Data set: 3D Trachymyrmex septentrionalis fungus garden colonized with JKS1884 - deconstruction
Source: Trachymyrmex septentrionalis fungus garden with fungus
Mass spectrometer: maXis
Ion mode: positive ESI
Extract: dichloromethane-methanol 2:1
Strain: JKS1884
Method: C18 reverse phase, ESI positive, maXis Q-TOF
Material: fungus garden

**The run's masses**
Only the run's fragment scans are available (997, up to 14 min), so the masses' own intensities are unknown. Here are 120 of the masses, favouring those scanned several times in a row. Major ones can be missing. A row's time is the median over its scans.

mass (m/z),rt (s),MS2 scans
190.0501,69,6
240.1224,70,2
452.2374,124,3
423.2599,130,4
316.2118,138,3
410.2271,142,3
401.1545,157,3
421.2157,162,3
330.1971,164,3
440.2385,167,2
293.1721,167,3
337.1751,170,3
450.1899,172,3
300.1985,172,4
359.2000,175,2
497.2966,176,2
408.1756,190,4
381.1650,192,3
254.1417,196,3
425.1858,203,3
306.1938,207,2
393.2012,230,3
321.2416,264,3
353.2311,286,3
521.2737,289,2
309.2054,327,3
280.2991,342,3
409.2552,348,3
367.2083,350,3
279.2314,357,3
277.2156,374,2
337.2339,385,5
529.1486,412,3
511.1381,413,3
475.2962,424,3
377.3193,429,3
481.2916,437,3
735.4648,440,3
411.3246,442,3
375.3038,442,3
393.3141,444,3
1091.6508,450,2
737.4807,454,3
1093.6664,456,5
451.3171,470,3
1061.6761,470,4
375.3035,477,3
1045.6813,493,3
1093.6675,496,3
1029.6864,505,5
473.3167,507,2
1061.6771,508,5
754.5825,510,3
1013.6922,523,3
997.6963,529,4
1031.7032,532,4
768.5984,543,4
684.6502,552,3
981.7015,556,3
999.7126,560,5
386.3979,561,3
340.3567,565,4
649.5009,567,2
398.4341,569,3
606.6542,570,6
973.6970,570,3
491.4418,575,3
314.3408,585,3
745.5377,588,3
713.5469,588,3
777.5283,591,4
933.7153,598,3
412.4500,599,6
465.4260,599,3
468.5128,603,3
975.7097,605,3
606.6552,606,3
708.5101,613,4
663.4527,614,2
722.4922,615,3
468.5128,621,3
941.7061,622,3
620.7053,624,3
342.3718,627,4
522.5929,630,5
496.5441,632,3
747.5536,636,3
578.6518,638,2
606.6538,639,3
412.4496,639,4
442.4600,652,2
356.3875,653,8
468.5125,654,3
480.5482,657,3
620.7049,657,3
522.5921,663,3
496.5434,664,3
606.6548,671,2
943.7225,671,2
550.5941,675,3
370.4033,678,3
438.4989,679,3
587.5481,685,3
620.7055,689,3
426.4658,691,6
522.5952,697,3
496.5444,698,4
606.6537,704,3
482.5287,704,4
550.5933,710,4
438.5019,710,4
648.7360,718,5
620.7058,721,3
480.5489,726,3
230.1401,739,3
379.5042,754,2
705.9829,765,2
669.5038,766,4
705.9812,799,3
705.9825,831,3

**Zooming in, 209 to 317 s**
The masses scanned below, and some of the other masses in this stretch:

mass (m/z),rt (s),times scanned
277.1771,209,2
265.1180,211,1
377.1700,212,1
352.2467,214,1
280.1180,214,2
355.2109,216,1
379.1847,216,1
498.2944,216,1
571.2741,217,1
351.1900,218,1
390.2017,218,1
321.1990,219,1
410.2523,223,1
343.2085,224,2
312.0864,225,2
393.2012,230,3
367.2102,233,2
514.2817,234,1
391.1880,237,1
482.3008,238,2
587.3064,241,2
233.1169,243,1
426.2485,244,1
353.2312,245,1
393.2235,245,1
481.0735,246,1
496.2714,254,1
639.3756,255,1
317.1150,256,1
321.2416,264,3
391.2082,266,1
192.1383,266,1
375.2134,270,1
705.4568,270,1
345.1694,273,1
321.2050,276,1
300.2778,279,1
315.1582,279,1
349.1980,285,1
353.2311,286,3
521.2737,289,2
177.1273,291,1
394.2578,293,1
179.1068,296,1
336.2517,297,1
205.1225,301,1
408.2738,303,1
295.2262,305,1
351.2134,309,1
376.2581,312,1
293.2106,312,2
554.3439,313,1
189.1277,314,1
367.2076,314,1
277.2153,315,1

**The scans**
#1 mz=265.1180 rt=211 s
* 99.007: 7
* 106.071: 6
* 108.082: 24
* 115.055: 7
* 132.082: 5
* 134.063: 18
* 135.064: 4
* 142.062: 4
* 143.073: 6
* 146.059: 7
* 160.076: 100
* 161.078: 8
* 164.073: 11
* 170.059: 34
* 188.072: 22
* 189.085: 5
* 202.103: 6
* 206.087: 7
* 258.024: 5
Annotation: Ion formula probably C13H17N2O4+. (p = 0.63).
Peak assignments: 99.007: C4H3O3+ (C9H14N2O lost) | 115.055: C9H7+ (C4H10N2O4 lost) | 160.076: C10H10NO+ (C3H7NO3 lost) | 188.072: C11H10NO2+ (C2H7NO2 lost)

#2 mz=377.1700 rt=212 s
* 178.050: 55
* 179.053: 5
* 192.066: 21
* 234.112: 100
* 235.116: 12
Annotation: Likely formula C19H24N2O6 ([M+H]+, ion C19H25N2O6+). (p = 0.84).
Peak assignments: 178.050: C9H8NO3+ (C10H17NO3 lost) | 192.066: C10H10NO3+ (C9H15NO3 lost) | 234.112: C13H16NO3+ (C6H9NO3 lost)
Ranked candidates for C19H24N2O6 [M+H]+: 18% CC(C)CC(C(=O)N1CCCC1C(=O)O)N1Cc2c(O)cc(O)cc2C1=O (in silico) | 82% other

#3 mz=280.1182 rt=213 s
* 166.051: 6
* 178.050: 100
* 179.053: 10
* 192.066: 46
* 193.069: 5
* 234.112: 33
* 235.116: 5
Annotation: Likely formula C14H17NO5 ([M+H]+, ion C14H18NO5+). (p = 1.00).
Peak assignments: 166.051: C8H8NO3+ (C6H10O2 lost) | 178.050: C9H8NO3+ (C5H10O2 lost) | 192.066: C10H10NO3+ (C4H8O2 lost) | 234.112: C13H16NO3+ (CH2O2 lost)
Ranked candidates for C14H17NO5 [M+H]+: 22% CC(C)CC(C(=O)O)N1Cc2c(O)cc(O)cc2C1=O (in silico) | 78% other

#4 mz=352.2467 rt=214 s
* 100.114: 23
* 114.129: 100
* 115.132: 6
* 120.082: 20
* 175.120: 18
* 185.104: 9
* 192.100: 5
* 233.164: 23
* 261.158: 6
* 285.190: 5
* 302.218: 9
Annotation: Ion formula probably C20H34NO4+. A better scan would help confirm this. (p = 0.76)

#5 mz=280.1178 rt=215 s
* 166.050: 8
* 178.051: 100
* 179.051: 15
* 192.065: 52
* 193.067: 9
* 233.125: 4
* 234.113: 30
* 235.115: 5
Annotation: The ion is C14H18NO5+. A better scan would help confirm this. (p = 0.96).
Peak assignments: 166.050: C8H8NO3+ (C6H10O2 lost) | 178.051: C9H8NO3+ (C5H10O2 lost) | 192.065: C10H10NO3+ (C4H8O2 lost) | 234.113: C13H16NO3+ (CH2O2 lost)

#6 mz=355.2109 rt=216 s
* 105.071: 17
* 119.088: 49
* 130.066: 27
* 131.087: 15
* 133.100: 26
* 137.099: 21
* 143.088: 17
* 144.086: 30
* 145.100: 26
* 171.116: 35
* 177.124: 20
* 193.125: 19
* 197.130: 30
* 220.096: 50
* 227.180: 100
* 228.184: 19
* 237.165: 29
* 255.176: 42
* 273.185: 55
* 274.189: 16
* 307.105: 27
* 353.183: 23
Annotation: Likely formula C19H30O6 ([M+H]+, ion C19H31O6+). Much of the strong signal is not assigned to this ion.

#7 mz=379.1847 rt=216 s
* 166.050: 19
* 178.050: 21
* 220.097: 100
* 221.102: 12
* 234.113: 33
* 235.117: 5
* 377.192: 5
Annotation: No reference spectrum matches. Candidate ion formulas, none certain: C19H27N2O6+ 0.13.

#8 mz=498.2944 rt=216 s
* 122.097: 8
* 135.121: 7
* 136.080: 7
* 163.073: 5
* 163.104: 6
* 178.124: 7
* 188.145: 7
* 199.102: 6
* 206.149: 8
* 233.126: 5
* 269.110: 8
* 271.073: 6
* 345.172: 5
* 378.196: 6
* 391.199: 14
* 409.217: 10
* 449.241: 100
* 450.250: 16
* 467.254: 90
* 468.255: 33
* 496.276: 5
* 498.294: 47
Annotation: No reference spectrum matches. No formula scored well. Precursor loses CH5N to 467.254. By mass alone: 122.097 C8H12N+.

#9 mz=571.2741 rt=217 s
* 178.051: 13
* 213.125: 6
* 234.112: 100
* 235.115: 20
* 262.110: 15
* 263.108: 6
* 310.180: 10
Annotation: Ion formula probably C29H39N4O8+. (p = 0.68).
Peak assignments: 178.051: C9H8NO3+ | 213.125: C10H17N2O3+ | 234.112: C13H16NO3+ | 262.110: C17H14N2O+• | 263.108: C18H15O2+ | 310.180: C20H24NO2+

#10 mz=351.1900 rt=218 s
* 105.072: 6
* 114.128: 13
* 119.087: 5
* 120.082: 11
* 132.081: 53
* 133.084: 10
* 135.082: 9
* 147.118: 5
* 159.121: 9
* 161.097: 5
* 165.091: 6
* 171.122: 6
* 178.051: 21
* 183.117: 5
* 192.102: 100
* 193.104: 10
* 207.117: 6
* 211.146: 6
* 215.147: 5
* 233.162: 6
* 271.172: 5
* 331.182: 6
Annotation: Likely formula C18H26N2O5 ([M+H]+, ion C18H27N2O5+). (p = 0.87). Class: Carboxylic acids and derivatives.
Peak assignments: 114.128: C7H16N+ | 119.087: C9H11+ | 120.082: C8H10N+ | 132.081: C9H10N+ | 135.082: C9H11O+ | 147.118: C11H15+ | 161.097: C11H13O+ (C7H14N2O4 lost) | 165.091: C10H13O2+ (C8H14N2O3 lost) | 178.051: C9H8NO3+ (C9H19NO2 lost) | 183.117: C14H15+ (C4H12N2O5 lost) | 192.102: C11H14NO2+ (C7H13NO3 lost) | 207.117: C16H15+ | 211.146: C11H19N2O2+ (C7H8O3 lost)
Ranked candidates for C18H26N2O5 [M+H]+: 37% CC(C)CC(NC(=O)C(Cc1ccccc1)NCCC(=O)O)C(=O)O | 63% other

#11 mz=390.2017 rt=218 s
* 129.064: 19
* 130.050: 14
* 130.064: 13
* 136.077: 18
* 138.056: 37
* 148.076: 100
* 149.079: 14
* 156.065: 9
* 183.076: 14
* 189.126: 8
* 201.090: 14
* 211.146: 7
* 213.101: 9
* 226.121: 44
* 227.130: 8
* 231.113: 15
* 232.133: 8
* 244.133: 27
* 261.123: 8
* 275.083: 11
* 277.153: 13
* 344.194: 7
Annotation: Likely formula C20H27N3O5 ([M+H]+, ion C20H28N3O5+). (p = 0.80).
Peak assignments: 130.050: C5H8NO3+ | 138.056: C7H8NO2+ | 148.076: C9H10NO+ | 201.090: C11H11N3O+• | 226.121: C12H18O4+• | 231.113: C13H15N2O2+ (C7H13NO3 lost) | 232.133: C14H18NO2+ (C6H10N2O3 lost) | 244.133: C15H18NO2+ (C5H10N2O3 lost) | 261.123: C14H17N2O3+ (C6H11NO2 lost)
Ranked candidates for C20H27N3O5 [M+H]+: 31% Solitumidine D, C=CC(C)(C)C(=O)Nc1ccccc1C(=O)CCNC(=O)CCC(N)C(=O)O | 69% other

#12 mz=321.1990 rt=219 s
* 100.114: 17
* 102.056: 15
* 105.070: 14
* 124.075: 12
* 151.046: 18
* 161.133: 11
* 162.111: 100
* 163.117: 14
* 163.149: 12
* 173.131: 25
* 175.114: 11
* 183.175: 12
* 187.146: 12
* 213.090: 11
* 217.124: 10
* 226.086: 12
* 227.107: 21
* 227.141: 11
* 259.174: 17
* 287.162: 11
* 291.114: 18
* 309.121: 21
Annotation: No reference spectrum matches. No formula scored well. By mass alone: 163.149 C12H19+, 161.133 C12H17+, 105.070 C8H9+.

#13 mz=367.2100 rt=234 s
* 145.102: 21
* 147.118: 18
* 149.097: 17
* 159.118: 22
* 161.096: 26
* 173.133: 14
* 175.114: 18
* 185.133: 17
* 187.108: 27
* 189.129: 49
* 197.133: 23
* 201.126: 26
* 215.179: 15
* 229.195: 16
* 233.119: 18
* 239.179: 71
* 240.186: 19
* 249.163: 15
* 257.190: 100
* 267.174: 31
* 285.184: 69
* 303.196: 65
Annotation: Likely formula C20H30O6 ([M+H]+, ion C20H31O6+). (p = 0.97).
Peak assignments: 145.102: C11H13+ | 149.097: C10H13O+ | 159.118: C12H15+ | 161.096: C11H13O+ | 173.133: C13H17+ (C7H14O6 lost) | 185.133: C14H17+ (C6H14O6 lost) | 189.129: C13H17O+ (C7H14O5 lost) | 197.133: C15H17+ | 215.179: C16H23+ (C4H8O6 lost) | 229.195: C17H25+ (C3H6O6 lost) | 233.119: C14H17O3+ (C6H14O3 lost) | 239.179: C18H23+ | 249.163: C19H21+ | 257.190: C18H25O+ (C2H6O5 lost) | 267.174: C19H23O+ | 285.184: C19H25O2+ | 303.196: C19H27O3+ (CH2O2 + H2O lost)

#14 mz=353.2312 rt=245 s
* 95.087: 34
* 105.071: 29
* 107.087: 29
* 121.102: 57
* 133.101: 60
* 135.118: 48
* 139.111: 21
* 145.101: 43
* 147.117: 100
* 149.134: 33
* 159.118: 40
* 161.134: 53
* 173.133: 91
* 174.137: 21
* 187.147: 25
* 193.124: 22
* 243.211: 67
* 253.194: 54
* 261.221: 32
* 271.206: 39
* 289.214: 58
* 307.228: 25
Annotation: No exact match. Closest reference: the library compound, C=CC1(C)CC(O)C2(CCC3C(C)(C(=O)O)CCCC3(C)C2=O)C1 ([M+H]+ 335.2217), shifted by +18.0106 (+H2O). That gives C20H33O5+. Most simply water added: a hydrated form, or a less dehydrated ion of the same compound, position undetermined. The link is tentative.
Peak assignments: 105.071: C8H9+ | 121.102: C9H13+ | 133.101: C10H13+ | 135.118: C10H15+ | 139.111: C9H15O+ | 145.101: C11H13+ | 147.117: C11H15+ | 149.134: C11H17+ | 159.118: C12H15+ (C8H18O5 lost) | 173.133: C13H17+ (C7H16O5 lost) | 193.124: C12H17O2+ (C8H16O3 lost) | 243.211: C18H27+ (C2H6O5 lost) | 253.194: C19H25+ | 261.221: C18H29O+ (C2H4O4 lost) | 271.206: C19H27O+ | 307.228: C19H31O3+ (CH2O2 lost)

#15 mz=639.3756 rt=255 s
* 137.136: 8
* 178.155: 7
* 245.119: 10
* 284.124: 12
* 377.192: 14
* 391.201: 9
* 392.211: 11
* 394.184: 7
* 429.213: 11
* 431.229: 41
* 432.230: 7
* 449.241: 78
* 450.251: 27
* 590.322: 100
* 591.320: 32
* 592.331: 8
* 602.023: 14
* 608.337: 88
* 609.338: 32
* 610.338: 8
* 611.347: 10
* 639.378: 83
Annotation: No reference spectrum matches. No formula scored well. Precursor loses C2H4 to 611.347, CH5N to 608.337.

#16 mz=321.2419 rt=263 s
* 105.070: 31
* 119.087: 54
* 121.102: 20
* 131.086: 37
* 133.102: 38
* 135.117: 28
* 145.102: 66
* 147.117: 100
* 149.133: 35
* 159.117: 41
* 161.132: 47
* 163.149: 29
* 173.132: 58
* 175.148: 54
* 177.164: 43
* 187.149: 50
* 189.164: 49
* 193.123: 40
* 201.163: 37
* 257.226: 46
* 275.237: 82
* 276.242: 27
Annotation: The ion is C20H33O3+. (p = 1.00).
Peak assignments: 105.070: C8H9+ | 121.102: C9H13+ | 131.086: C10H11+ (C10H22O3 lost) | 133.102: C10H13+ (C10H20O3 lost) | 135.117: C10H15+ (C10H18O3 lost) | 145.102: C11H13+ (C9H20O3 lost) | 147.117: C11H15+ (C9H18O3 lost) | 149.133: C11H17+ (C9H16O3 lost) | 159.117: C12H15+ (C8H18O3 lost) | 161.132: C12H17+ (C8H16O3 lost) | 163.149: C12H19+ (C8H14O3 lost) | 175.148: C13H19+ (C7H14O3 lost) | 177.164: C13H21+ (C7H12O3 lost) | 187.149: C14H19+ (C6H14O3 lost) | 189.164: C14H21+ (C6H12O3 lost) | 193.123: C12H17O2+ (C8H16O lost) | 201.163: C15H21+ (C5H12O3 lost) | 257.226: C19H29+ (CH2O2 + H2O lost) | 275.237: C19H31O+ (CH2O2 lost)

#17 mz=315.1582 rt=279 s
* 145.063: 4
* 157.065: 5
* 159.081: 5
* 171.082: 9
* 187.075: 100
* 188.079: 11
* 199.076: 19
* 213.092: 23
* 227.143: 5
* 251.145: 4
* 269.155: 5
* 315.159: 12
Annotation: The ion is C19H23O4+. (p = 1.00).
Peak assignments: 157.065: C11H9O+ (C8H14O3 lost) | 159.081: C11H11O+ (C8H12O3 lost) | 171.082: C12H11O+ (C7H12O3 lost) | 187.075: C12H11O2+ (C7H12O2 lost) | 199.076: C13H11O2+ (C6H12O2 lost) | 213.092: C14H13O2+ (C5H10O2 lost) | 227.143: C16H19O+ (C3H4O3 lost) | 251.145: C18H19O+ (CH2O2 + H2O lost) | 269.155: C18H21O2+ (CH2O2 lost) | 315.159: C19H23O4+ precursor

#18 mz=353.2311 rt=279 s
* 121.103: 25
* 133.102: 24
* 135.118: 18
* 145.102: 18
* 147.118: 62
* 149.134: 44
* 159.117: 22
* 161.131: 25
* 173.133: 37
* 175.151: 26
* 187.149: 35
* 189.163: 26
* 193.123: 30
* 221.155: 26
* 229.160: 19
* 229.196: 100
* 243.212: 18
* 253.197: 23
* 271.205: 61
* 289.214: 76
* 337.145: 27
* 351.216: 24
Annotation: Likely formula C20H32O5 ([M+H]+, ion C20H33O5+). (p = 0.98).
Peak assignments: 133.102: C10H13+ | 135.118: C10H15+ | 145.102: C11H13+ | 147.118: C11H15+ | 149.134: C11H17+ | 159.117: C12H15+ (C8H18O5 lost) | 173.133: C13H17+ (C7H16O5 lost) | 187.149: C14H19+ (C6H14O5 lost) | 189.163: C14H21+ (C6H12O5 lost) | 193.123: C12H17O2+ (C8H16O3 lost) | 221.155: C14H21O2+ (C6H12O3 lost) | 229.196: C17H25+ (C3H8O5 lost) | 243.212: C18H27+ (C2H6O5 lost) | 271.205: C19H27O+

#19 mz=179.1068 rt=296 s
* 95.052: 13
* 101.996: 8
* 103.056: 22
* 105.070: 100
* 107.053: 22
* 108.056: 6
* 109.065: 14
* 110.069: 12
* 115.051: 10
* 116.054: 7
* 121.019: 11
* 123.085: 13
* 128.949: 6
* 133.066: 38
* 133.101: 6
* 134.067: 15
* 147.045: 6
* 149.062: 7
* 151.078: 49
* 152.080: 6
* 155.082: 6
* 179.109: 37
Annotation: Ion formula probably C11H15O2+. May be an in-source fragment.

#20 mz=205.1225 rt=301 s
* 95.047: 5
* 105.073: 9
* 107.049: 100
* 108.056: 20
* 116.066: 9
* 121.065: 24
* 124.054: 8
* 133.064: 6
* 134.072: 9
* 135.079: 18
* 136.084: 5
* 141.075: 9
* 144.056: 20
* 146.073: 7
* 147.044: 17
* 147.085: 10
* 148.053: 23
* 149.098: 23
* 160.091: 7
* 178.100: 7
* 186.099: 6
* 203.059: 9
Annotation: The ion is C13H17O2+. (p = 0.92).
Peak assignments: 107.049: C7H7O+ (C6H10O lost) | 121.065: C8H9O+ (C5H8O lost) | 147.044: C9H7O2+ (C4H10 lost) | 148.053: C9H8O2+•

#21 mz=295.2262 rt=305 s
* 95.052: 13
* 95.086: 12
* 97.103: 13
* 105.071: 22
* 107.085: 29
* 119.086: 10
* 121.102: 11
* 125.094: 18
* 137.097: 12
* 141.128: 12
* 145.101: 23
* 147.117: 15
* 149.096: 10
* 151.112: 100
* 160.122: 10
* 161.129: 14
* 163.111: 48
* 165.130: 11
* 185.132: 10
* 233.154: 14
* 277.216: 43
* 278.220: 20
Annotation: The ion is C18H31O3+. (p = 1.00).
Peak assignments: 95.086: C7H11+ | 105.071: C8H9+ (C10H22O3 lost) | 119.086: C9H11+ (C9H20O3 lost) | 121.102: C9H13+ (C9H18O3 lost) | 137.097: C9H13O+ (C9H18O2 lost) | 141.128: C9H17O+ (C9H14O2 lost) | 145.101: C11H13+ | 147.117: C11H15+ (C7H16O3 lost) | 149.096: C10H13O+ (C8H18O2 lost) | 151.112: C10H15O+ (C8H16O2 lost) | 233.154: C15H21O2+ | 277.216: C18H29O2+ (H2O lost)

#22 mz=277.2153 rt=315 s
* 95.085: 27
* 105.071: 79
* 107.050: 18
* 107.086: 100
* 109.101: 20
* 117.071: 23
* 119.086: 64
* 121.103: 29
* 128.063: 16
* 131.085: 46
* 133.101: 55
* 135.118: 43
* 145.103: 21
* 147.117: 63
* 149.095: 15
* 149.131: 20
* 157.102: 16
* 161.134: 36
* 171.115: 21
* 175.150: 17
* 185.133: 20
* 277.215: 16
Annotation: The ion is C18H29O2+. (p = 1.00).
Peak assignments: 95.085: C7H11+ (C11H18O2 lost) | 107.050: C7H7O+ (C11H22O lost) | 107.086: C8H11+ (C10H18O2 lost) | 109.101: C8H13+ (C10H16O2 lost) | 119.086: C9H11+ (C9H18O2 lost) | 128.063: C10H8+• | 131.085: C10H11+ (C8H18O2 lost) | 133.101: C10H13+ (C8H16O2 lost) | 135.118: C10H15+ (C8H14O2 lost) | 147.117: C11H15+ (C7H14O2 lost) | 277.215: C18H29O2+ precursor

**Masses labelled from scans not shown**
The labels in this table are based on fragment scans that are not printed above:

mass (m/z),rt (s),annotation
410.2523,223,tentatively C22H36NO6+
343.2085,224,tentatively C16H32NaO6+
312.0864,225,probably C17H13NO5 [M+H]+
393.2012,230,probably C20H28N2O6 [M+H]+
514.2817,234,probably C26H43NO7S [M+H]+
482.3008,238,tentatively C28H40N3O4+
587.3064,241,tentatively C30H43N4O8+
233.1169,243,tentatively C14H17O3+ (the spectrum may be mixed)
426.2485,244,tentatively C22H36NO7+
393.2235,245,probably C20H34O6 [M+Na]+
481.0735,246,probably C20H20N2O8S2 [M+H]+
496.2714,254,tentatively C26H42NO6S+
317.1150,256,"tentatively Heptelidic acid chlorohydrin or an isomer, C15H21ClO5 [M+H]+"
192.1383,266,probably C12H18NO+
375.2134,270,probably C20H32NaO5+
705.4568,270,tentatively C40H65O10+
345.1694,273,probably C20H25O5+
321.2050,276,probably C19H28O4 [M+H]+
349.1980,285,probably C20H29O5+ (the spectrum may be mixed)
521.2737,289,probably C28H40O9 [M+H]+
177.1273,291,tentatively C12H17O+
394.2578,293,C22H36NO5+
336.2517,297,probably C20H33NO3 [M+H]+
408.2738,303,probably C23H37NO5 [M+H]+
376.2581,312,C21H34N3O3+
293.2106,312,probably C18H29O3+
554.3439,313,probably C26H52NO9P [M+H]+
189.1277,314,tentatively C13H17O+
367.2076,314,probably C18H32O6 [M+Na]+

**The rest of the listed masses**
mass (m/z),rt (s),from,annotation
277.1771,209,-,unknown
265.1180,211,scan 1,tentatively C13H17N2O4+
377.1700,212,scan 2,probably C19H24N2O6 [M+H]+
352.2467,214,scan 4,tentatively C20H34NO4+
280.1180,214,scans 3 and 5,probably C14H17NO5 [M+H]+
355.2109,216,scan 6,probably C19H30O6 [M+H]+ (the spectrum may be mixed)
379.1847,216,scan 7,unknown
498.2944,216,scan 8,unknown
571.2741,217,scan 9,tentatively C29H39N4O8+
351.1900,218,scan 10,probably C18H26N2O5 [M+H]+
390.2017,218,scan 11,probably C20H27N3O5 [M+H]+
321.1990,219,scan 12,unknown
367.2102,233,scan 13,probably C20H30O6 [M+H]+
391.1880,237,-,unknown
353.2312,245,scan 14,C20H33O5+
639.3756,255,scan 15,unknown
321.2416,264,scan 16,C20H33O3+
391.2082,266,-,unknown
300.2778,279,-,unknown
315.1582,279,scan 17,C19H23O4+
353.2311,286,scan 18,probably C20H32O5 [M+H]+
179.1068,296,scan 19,tentatively C11H15O2+
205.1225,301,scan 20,C13H17O2+
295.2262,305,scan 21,C18H31O3+
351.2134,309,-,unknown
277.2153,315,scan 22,C18H29O2+